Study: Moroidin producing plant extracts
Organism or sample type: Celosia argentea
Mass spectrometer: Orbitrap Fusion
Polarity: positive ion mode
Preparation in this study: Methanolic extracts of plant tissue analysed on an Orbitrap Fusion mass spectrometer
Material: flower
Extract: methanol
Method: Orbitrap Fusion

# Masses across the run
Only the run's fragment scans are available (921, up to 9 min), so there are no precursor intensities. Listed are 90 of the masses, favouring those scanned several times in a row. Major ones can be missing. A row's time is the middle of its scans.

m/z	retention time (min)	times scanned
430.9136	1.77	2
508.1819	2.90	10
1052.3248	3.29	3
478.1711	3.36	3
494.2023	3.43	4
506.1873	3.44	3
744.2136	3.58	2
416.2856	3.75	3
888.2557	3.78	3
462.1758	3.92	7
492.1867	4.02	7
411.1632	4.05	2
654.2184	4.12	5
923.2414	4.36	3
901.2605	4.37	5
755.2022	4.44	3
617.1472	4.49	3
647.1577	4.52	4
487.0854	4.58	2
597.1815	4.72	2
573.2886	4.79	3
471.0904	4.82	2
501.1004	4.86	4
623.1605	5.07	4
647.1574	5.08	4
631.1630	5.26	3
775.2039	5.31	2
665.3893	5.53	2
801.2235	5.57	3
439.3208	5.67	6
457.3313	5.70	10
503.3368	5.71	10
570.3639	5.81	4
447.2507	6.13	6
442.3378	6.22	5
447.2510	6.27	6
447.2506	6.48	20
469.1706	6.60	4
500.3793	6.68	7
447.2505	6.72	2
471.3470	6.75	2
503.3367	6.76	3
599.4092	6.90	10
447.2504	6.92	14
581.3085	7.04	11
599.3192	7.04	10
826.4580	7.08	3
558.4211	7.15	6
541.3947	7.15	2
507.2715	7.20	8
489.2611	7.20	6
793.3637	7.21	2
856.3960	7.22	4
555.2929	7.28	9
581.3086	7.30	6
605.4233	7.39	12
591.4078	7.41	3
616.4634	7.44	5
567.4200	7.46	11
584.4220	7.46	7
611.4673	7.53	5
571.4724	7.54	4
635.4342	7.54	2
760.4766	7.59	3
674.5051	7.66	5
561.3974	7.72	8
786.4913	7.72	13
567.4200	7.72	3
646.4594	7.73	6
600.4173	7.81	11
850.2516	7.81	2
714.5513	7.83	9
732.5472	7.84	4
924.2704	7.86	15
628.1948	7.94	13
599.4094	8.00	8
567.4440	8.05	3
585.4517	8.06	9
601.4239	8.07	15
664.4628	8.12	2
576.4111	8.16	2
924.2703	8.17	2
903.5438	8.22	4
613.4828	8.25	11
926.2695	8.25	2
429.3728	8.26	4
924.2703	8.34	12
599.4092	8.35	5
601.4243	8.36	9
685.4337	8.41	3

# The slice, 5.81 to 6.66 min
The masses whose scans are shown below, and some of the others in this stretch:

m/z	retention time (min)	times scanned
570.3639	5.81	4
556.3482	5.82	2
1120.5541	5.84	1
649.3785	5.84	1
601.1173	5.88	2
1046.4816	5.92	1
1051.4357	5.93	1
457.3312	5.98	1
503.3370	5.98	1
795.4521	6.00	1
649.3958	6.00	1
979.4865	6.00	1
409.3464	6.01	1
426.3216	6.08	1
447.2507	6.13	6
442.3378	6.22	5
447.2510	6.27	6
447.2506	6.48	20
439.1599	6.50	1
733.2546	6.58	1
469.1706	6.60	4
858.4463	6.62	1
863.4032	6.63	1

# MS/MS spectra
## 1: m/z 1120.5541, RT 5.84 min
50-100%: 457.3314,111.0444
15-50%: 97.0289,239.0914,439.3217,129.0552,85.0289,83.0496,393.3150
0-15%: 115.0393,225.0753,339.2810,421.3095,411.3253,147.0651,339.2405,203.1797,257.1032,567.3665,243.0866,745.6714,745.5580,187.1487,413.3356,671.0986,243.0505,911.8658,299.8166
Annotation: [M+NH4]+ of C53H82O24; a weak lead is Celosin I, CC1OC(OC(=O)C23CCC(C)(C)CC2C2=CCC4C5(C)CC(O)C(OC6OC(C(=O)O)C(O)C(O)C6O)C(C)(C(=O)O)C5CCC4(C)C2(C)CC3)C(OC2OC(C)C(OC3OCC(O)C(O)C3O)C(O)C2O)C(O)C1O or something close to it. Confidence 0.52. Class: Prenol lipids.
Structure candidates for C53H82O24 [M+NH4]+, most likely first:
Celosin I, CC1OC(OC(=O)C23CCC(C)(C)CC2C2=CCC4C5(C)CC(O)C(OC6OC(C(=O)O)C(O)C(O)C6O)C(C)(C(=O)O)C5CCC4(C)C2(C)CC3)C(OC2OC(C)C(OC3OCC(O)C(O)C3O)C(O)C2O)C(O)C1O, p=0.18
CC1OC(OC(=O)C23CCC(C)(C)CC2C2=CCC4C5(C(=O)O)CCC(O)C(C)(C(=O)O)C5CCC4(C)C2(C)CC3)C(OC2OC(C)C(OC3OC(CO)C(OC4OCC(O)C(O)C4O)C(O)C3O)C(O)C2O)C(O)C1O, p=0.05
other, p=0.77
Peak assignments:
m/z 83.0496 C5H7O+
m/z 85.0289 C4H5O2+
m/z 97.0289 C5H5O2+
m/z 111.0444 C6H7O2+
m/z 115.0393 C5H7O3+
m/z 129.0552 C6H9O3+
m/z 147.0651 C6H11O4+
m/z 187.1487 C14H19+
m/z 203.1797 C15H23+
m/z 225.0753 C11H13O5+
m/z 239.0914 C12H15O5+
m/z 243.0505 C10H11O7+
m/z 243.0866 C11H15O6+
m/z 257.1032 C12H17O6+
m/z 339.2405 C19H33NO4+•
m/z 393.3150 C28H41O+
m/z 411.3253 C28H43O2+
m/z 421.3095 C29H41O2+
m/z 439.3217 C29H43O3+
m/z 457.3314 C29H45O4+

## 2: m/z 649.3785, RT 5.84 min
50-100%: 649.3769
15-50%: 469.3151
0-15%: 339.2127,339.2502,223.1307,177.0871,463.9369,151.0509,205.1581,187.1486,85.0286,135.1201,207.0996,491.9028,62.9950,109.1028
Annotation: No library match. Candidate ion formulas, none certain: C31H54N4NaO9+, score 0.09. Precursor loses C6H12O6 to 469.3151. Fragments with one fitting formula: 85.0286 C4H5O2+.

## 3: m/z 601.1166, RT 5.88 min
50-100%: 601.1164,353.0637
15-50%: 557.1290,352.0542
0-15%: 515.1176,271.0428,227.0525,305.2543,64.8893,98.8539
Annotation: C26H26NaO15+; most likely C26H26O15 as [M+Na]+. No structure assigned. Confidence 0.99. Class: Flavonoids.
Structure candidates for C26H26O15 [M+Na]+, most likely first:
COc1cc(O)c2c(=O)c(OC3OC(COC(=O)CC(=O)O)C(O)C(O)C3O)c(-c3ccc(O)c(OC)c3)oc2c1 (in silico), p=0.11
other, p=0.89
Peak assignments:
m/z 227.0525 C8H12NaO6+
m/z 271.0428 C9H12NaO8+
m/z 353.0637 C17H14NaO7+
m/z 515.1176 C23H24NaO12+ (loss of C3H2O3)
m/z 601.1164 C26H26NaO15+ (precursor)

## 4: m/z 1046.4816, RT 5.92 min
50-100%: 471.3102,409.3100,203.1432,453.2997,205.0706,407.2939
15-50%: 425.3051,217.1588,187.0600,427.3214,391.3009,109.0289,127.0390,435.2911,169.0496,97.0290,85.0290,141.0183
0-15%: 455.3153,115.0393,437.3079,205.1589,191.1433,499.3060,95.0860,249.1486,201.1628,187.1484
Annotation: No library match. No confident formula. Fragments with one fitting formula: 169.0496 C8H9O4+, 141.0183 C6H5O4+, 127.0390 C6H7O3+, 115.0393 C5H7O3+, 109.0289 C6H5O2+, 97.0290 C5H5O2+, 95.0860 C7H11+, 85.0290 C4H5O2+.

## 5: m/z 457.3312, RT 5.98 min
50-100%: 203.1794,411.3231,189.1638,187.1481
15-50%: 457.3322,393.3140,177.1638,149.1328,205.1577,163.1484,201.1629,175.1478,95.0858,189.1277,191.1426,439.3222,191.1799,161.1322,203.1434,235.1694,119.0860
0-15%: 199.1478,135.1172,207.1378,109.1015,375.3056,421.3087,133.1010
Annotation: C29H45O4+; most likely C29H44O4 as [M+H]+. No structure assigned. Confidence 0.74. Class: Prenol lipids.
Peak assignments:
m/z 95.0858 C7H11+
m/z 109.1015 C8H13+
m/z 119.0860 C9H11+
m/z 133.1010 C10H13+
m/z 135.1172 C10H15+
m/z 149.1328 C11H17+
m/z 161.1322 C12H17+
m/z 163.1484 C12H19+
m/z 175.1478 C13H19+
m/z 177.1638 C13H21+
m/z 187.1481 C14H19+
m/z 189.1277 C13H17O+
m/z 189.1638 C14H21+
m/z 191.1426 C13H19O+
m/z 191.1799 C14H23+
m/z 199.1478 C15H19+
m/z 203.1434 C14H19O+
m/z 203.1794 C15H23+
m/z 207.1378 C13H19O2+
m/z 235.1694 C15H23O2+
m/z 375.3056 C28H39+
m/z 439.3222 C29H43O3+ (loss of H2O)
m/z 457.3322 C29H45O4+ (precursor)

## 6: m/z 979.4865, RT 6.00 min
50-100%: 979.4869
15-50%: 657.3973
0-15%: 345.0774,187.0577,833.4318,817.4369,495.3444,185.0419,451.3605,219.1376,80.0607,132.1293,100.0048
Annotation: C48H76NaO19+; most likely C48H76O19 as [M+Na]+. No structure assigned. Confidence 0.98. Class: Prenol lipids.
Structure candidates for C48H76O19 [M+Na]+, most likely first:
CC1OC(OC2C(O)C(OC3C(O)CC4(C)C(CCC5(C)C4CC=C4C6CC(C)(C)CCC6(C(=O)OC6OC(CO)C(O)C(O)C6O)CCC45C)C3(C)C)OC(C(=O)O)C2O)C(O)C(O)C1O, p=0.19
CC1OC(OC2C(O)C(OC3CCC4(C)C(CCC5(C)C4CC=C4C6CC(C)(C)CCC6(C(=O)OC6OC(CO)C(O)C(O)C6O)C(O)CC45C)C3(C)C)OC(C(=O)O)C2O)C(O)C(O)C1O, p=0.10
CC1OC(OC2C(O)C(OC3CCC4(C)C(CCC5(C)C4CC=C4C6CC(C)(C)CCC6(C(=O)OC6OC(CO)C(O)C(O)C6O)CCC45C)C3(C)CO)OC(C(=O)O)C2O)C(O)C(O)C1O, p=0.06
CC1OC(OC2C(C(=O)O)OC(OC3CCC4(C)C(CCC5(C)C4CC=C4C6CC(C)(C)CCC6(C(=O)OC6OC(CO)C(O)C(O)C6O)C(O)CC45C)C3(C)C)C(O)C2O)C(O)C(O)C1O (in silico), p=0.04
other, p=0.61
Peak assignments:
m/z 185.0419 C6H10NaO5+
m/z 187.0577 C6H12NaO5+
m/z 495.3444 C30H48NaO4+
m/z 657.3973 C36H58NaO9+
m/z 979.4869 C48H76NaO19+ (precursor)

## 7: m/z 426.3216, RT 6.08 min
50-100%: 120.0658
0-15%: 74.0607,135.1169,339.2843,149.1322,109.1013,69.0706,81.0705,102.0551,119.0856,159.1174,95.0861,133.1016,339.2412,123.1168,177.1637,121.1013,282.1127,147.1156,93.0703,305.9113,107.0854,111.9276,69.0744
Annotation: C24H44NO5+; most likely C24H43NO5 as [M+H]+. No structure assigned. Confidence 0.79.
Peak assignments:
m/z 69.0706 C5H9+
m/z 74.0607 C3H8NO+
m/z 81.0705 C6H9+
m/z 95.0861 C7H11+
m/z 102.0551 C4H8NO2+
m/z 109.1013 C8H13+
m/z 119.0856 C9H11+
m/z 120.0658 C4H10NO3+
m/z 121.1013 C9H13+
m/z 123.1168 C9H15+
m/z 133.1016 C10H13+
m/z 135.1169 C10H15+
m/z 149.1322 C11H17+
m/z 159.1174 C12H15+
m/z 177.1637 C13H21+

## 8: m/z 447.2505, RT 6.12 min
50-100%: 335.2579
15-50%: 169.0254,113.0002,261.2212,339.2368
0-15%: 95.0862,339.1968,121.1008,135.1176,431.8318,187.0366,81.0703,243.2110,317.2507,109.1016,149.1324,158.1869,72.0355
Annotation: C22H40O7P+; most likely C22H39O7P as [M+H]+. No structure assigned. Confidence 0.90. Class: Glycerophospholipids.
Structure candidates for C22H39O7P [M+H]+, most likely first:
CCC=CCC=CCC=CCCCCCCCC(=O)OCC(O)COP(=O)(O)OC (in silico), p=0.14
CCC=CCC=CCC=CCCCCCCCC(=O)OC(CO)COP(=O)(O)OC (in silico), p=0.04
other, p=0.82
Peak assignments:
m/z 81.0703 C6H9+
m/z 95.0862 C7H11+
m/z 109.1016 C8H13+
m/z 113.0002 CH6O4P+
m/z 121.1008 C9H13+
m/z 135.1176 C10H15+
m/z 149.1324 C11H17+
m/z 169.0254 C4H10O5P+
m/z 187.0366 C4H12O6P+
m/z 243.2110 C18H27+
m/z 261.2212 C18H29O+
m/z 335.2579 C21H35O3+
m/z 339.1968 C22H27O3+

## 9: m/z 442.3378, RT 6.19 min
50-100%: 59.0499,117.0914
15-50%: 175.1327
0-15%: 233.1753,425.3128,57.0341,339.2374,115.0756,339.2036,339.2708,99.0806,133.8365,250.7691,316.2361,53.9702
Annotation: Likely PPG (7), CC(O)COC(C)COC(C)COC(C)COC(C)COC(C)COC(C)CO (C21H44O8, [M+NH4]+). Confidence 0.85. Class: Organooxygen compounds.
Structure candidates for C21H44O8 [M+NH4]+, most likely first:
PPG (7), CC(O)COC(C)COC(C)COC(C)COC(C)COC(C)COC(C)CO, p=0.85
CC(O)COCC(C)OCC(C)OCC(C)OCC(C)OCC(C)OCC(C)O, p=0.03
other, p=0.12
Peak assignments:
m/z 57.0341 C3H5O+
m/z 59.0499 C3H7O+
m/z 99.0806 C6H11O+
m/z 115.0756 C6H11O2+
m/z 117.0914 C6H13O2+
m/z 175.1327 C9H19O3+
m/z 233.1753 C12H25O4+
m/z 339.2374 C16H35O7+

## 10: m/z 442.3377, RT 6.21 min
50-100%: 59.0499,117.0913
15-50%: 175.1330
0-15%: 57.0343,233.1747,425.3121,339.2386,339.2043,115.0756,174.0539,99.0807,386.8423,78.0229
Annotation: Likely PPG (7), CC(O)COC(C)COC(C)COC(C)COC(C)COC(C)COC(C)CO (C21H44O8, [M+NH4]+). Confidence 0.86. Class: Organooxygen compounds.
Structure candidates for C21H44O8 [M+NH4]+, most likely first:
PPG (7), CC(O)COC(C)COC(C)COC(C)COC(C)COC(C)COC(C)CO, p=0.86
CC(O)COCC(C)OCC(C)OCC(C)OCC(C)OCC(C)OCC(C)O, p=0.03
other, p=0.11
Peak assignments:
m/z 57.0343 C3H5O+
m/z 59.0499 C3H7O+
m/z 115.0756 C6H11O2+
m/z 117.0913 C6H13O2+
m/z 175.1330 C9H19O3+
m/z 233.1747 C12H25O4+
m/z 339.2386 C16H35O7+
m/z 425.3121 C21H45O8+ (loss of NH3)

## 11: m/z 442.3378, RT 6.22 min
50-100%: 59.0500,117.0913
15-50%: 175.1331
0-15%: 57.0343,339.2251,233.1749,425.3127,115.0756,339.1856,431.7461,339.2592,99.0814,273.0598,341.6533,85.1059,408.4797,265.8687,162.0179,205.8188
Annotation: Likely PPG (7), CC(O)COC(C)COC(C)COC(C)COC(C)COC(C)COC(C)CO (C21H44O8, [M+NH4]+). Confidence 0.85. Class: Organooxygen compounds.
Structure candidates for C21H44O8 [M+NH4]+, most likely first:
PPG (7), CC(O)COC(C)COC(C)COC(C)COC(C)COC(C)COC(C)CO, p=0.85
CC(O)COCC(C)OCC(C)OCC(C)OCC(C)OCC(C)OCC(C)O, p=0.03
other, p=0.12
Peak assignments:
m/z 57.0343 C3H5O+
m/z 59.0500 C3H7O+
m/z 115.0756 C6H11O2+
m/z 117.0913 C6H13O2+
m/z 175.1331 C9H19O3+
m/z 233.1749 C12H25O4+

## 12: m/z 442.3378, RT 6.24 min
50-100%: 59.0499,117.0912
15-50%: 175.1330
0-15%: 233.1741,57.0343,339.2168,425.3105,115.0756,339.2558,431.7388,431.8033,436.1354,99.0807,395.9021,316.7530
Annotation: Likely PPG (7), CC(O)COC(C)COC(C)COC(C)COC(C)COC(C)COC(C)CO (C21H44O8, [M+NH4]+). Confidence 0.85. Class: Organooxygen compounds.
Structure candidates for C21H44O8 [M+NH4]+, most likely first:
PPG (7), CC(O)COC(C)COC(C)COC(C)COC(C)COC(C)COC(C)CO, p=0.85
CC(O)COCC(C)OCC(C)OCC(C)OCC(C)OCC(C)OCC(C)O, p=0.03
other, p=0.12
Peak assignments:
m/z 57.0343 C3H5O+
m/z 59.0499 C3H7O+
m/z 115.0756 C6H11O2+
m/z 117.0912 C6H13O2+
m/z 175.1330 C9H19O3+
m/z 233.1741 C12H25O4+
m/z 425.3105 C21H45O8+ (loss of NH3)

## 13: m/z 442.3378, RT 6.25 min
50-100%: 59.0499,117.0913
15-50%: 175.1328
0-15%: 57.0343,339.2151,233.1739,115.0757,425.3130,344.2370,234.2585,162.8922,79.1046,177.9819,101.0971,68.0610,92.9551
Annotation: Likely PPG (7), CC(O)COC(C)COC(C)COC(C)COC(C)COC(C)COC(C)CO (C21H44O8, [M+NH4]+). Confidence 0.85. Class: Organooxygen compounds.
Structure candidates for C21H44O8 [M+NH4]+, most likely first:
PPG (7), CC(O)COC(C)COC(C)COC(C)COC(C)COC(C)COC(C)CO, p=0.85
CC(O)COCC(C)OCC(C)OCC(C)OCC(C)OCC(C)OCC(C)O, p=0.03
other, p=0.12
Peak assignments:
m/z 57.0343 C3H5O+
m/z 59.0499 C3H7O+
m/z 115.0757 C6H11O2+
m/z 117.0913 C6H13O2+
m/z 175.1328 C9H19O3+

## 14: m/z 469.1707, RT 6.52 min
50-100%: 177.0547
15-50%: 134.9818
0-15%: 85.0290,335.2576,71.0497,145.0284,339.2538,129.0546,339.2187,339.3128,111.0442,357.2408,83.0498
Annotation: [M+H-H2O]+ of C22H30O12; a weak lead is COc1cc(C=CC(=O)OC2OC(C)C(OC3OC(C)C(O)C(O)C3O)C(O)C2O)ccc1O or something close to it. Confidence 0.50.
Peak assignments:
m/z 71.0497 C4H7O+
m/z 85.0290 C4H5O2+
m/z 145.0284 C9H5O2+
m/z 177.0547 C10H9O3+

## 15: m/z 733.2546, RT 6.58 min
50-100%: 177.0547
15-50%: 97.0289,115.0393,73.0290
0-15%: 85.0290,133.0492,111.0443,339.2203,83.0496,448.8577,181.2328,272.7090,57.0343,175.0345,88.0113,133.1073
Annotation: Tentative composition C32H45O19+. Confidence 0.83.
Peak assignments:
m/z 57.0343 C3H5O+
m/z 73.0290 C3H5O2+
m/z 83.0496 C5H7O+
m/z 85.0290 C4H5O2+
m/z 97.0289 C5H5O2+
m/z 111.0443 C6H7O2+
m/z 115.0393 C5H7O3+
m/z 133.0492 C5H9O4+
m/z 177.0547 C10H9O3+

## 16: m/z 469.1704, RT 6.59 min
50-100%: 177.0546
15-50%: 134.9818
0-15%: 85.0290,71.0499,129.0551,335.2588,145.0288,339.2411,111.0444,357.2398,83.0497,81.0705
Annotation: [M+H-H2O]+ of C22H30O12; a weak lead is COc1cc(C=CC(=O)OC2OC(C)C(OC3OC(C)C(O)C(O)C3O)C(O)C2O)ccc1O or something close to it. Confidence 0.50.
Peak assignments:
m/z 71.0499 C4H7O+
m/z 85.0290 C4H5O2+
m/z 111.0444 C6H7O2+
m/z 129.0551 C6H9O3+
m/z 145.0288 C9H5O2+
m/z 177.0546 C10H9O3+

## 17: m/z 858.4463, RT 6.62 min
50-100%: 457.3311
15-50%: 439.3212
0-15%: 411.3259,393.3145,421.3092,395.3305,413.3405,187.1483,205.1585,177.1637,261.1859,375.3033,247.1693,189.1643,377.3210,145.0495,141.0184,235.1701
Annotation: [M+NH4]+ of C42H64O17; a weak lead is CC1(C)CCC2(C(=O)OC3OC(CO)C(O)C(O)C3O)CCC3(C)C(=CCC4C5(C)CC(O)C(OC6OC(C(=O)O)C(O)C(O)C6O)C(C)(C(=O)O)C5CCC43C)C2C1 or something close to it. Confidence 0.52.
Peak assignments:
m/z 187.1483 C14H19+
m/z 205.1585 C14H21O+
m/z 393.3145 C28H41O+
m/z 395.3305 C28H43O+
m/z 411.3259 C28H43O2+
m/z 413.3405 C28H45O2+
m/z 421.3092 C29H41O2+
m/z 439.3212 C29H43O3+
m/z 457.3311 C29H45O4+

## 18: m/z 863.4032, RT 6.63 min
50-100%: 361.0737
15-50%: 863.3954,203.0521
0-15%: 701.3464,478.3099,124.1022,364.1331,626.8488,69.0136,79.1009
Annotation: Elutes with scan 17, and together they fit one molecule, C42H64O17, as [M+NH4]+ there and [M+Na]+ here. The ion is then C42H64NaO17+.
Structure candidates for C42H64O17 [M+Na]+, most likely first:
CC1(C)CCC2(C(=O)OC3OC(CO)C(O)C(O)C3OC3OC(C(=O)O)C(O)C(O)C3O)C(O)CC3(C)C(=CCC4C5(C)CCC(O)C(C)(C(=O)O)C5CCC43C)C2C1, p=0.12
other, p=0.88
Peak assignments:
m/z 203.0521 C6H12NaO6+
m/z 361.0737 C12H18NaO11+
m/z 863.3954 C42H64NaO17+ (precursor)

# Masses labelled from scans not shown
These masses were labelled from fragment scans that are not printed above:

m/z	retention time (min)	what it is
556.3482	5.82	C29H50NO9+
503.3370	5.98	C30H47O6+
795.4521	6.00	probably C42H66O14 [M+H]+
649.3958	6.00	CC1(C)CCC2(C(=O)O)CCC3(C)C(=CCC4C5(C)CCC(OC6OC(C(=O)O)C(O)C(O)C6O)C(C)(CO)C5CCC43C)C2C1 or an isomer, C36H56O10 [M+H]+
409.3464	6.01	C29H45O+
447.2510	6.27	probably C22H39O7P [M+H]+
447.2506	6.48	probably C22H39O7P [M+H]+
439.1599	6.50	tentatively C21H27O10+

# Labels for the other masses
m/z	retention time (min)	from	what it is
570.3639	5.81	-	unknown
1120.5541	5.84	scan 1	tentatively Celosin I or an isomer, C53H82O24 [M+NH4]+
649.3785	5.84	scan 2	unknown
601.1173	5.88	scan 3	probably C26H26O15 [M+Na]+
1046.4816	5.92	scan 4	unknown
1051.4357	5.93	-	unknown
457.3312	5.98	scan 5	probably C29H44O4 [M+H]+
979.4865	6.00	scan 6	probably C48H76O19 [M+Na]+
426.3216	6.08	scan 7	probably C24H43NO5 [M+H]+
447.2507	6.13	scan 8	probably C22H39O7P [M+H]+
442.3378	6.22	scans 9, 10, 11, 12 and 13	likely PPG (7), C21H44O8 [M+NH4]+, usually a lab contaminant
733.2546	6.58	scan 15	tentatively C32H45O19+
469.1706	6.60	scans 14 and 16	tentatively COc1cc(C=CC(=O)OC2OC(C)C(OC3OC(C)C(O)C(O)C3O)C(O)C2O)ccc1O or an isomer, C22H30O12 [M+H-H2O]+
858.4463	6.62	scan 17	tentatively CC1(C)CCC2(C(=O)OC3OC(CO)C(O)C(O)C3O)CCC3(C)C(=CCC4C5(C)CC(O)C(OC6OC(C(=O)O)C(O)C(O)C6O)C(C)(C(=O)O)C5CCC43C)C2C1 or an isomer, C42H64O17 [M+NH4]+
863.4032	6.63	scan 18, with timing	probably [M+Na]+ of the molecule that gives 858.4463 (C42H64O17)

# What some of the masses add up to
- At 6.62 min, 2 masses probably come from one molecule, tentatively CC1(C)CCC2(C(=O)OC3OC(CO)C(O)C(O)C3O)CCC3(C)C(=CCC4C5(C)CC(O)C(OC6OC(C(=O)O)C(O)C(O)C6O)C(C)(C(=O)O)C5CCC43C)C2C1 or an isomer (C42H64O17): 858.4463 [M+NH4]+ and 863.4032 [M+Na]+.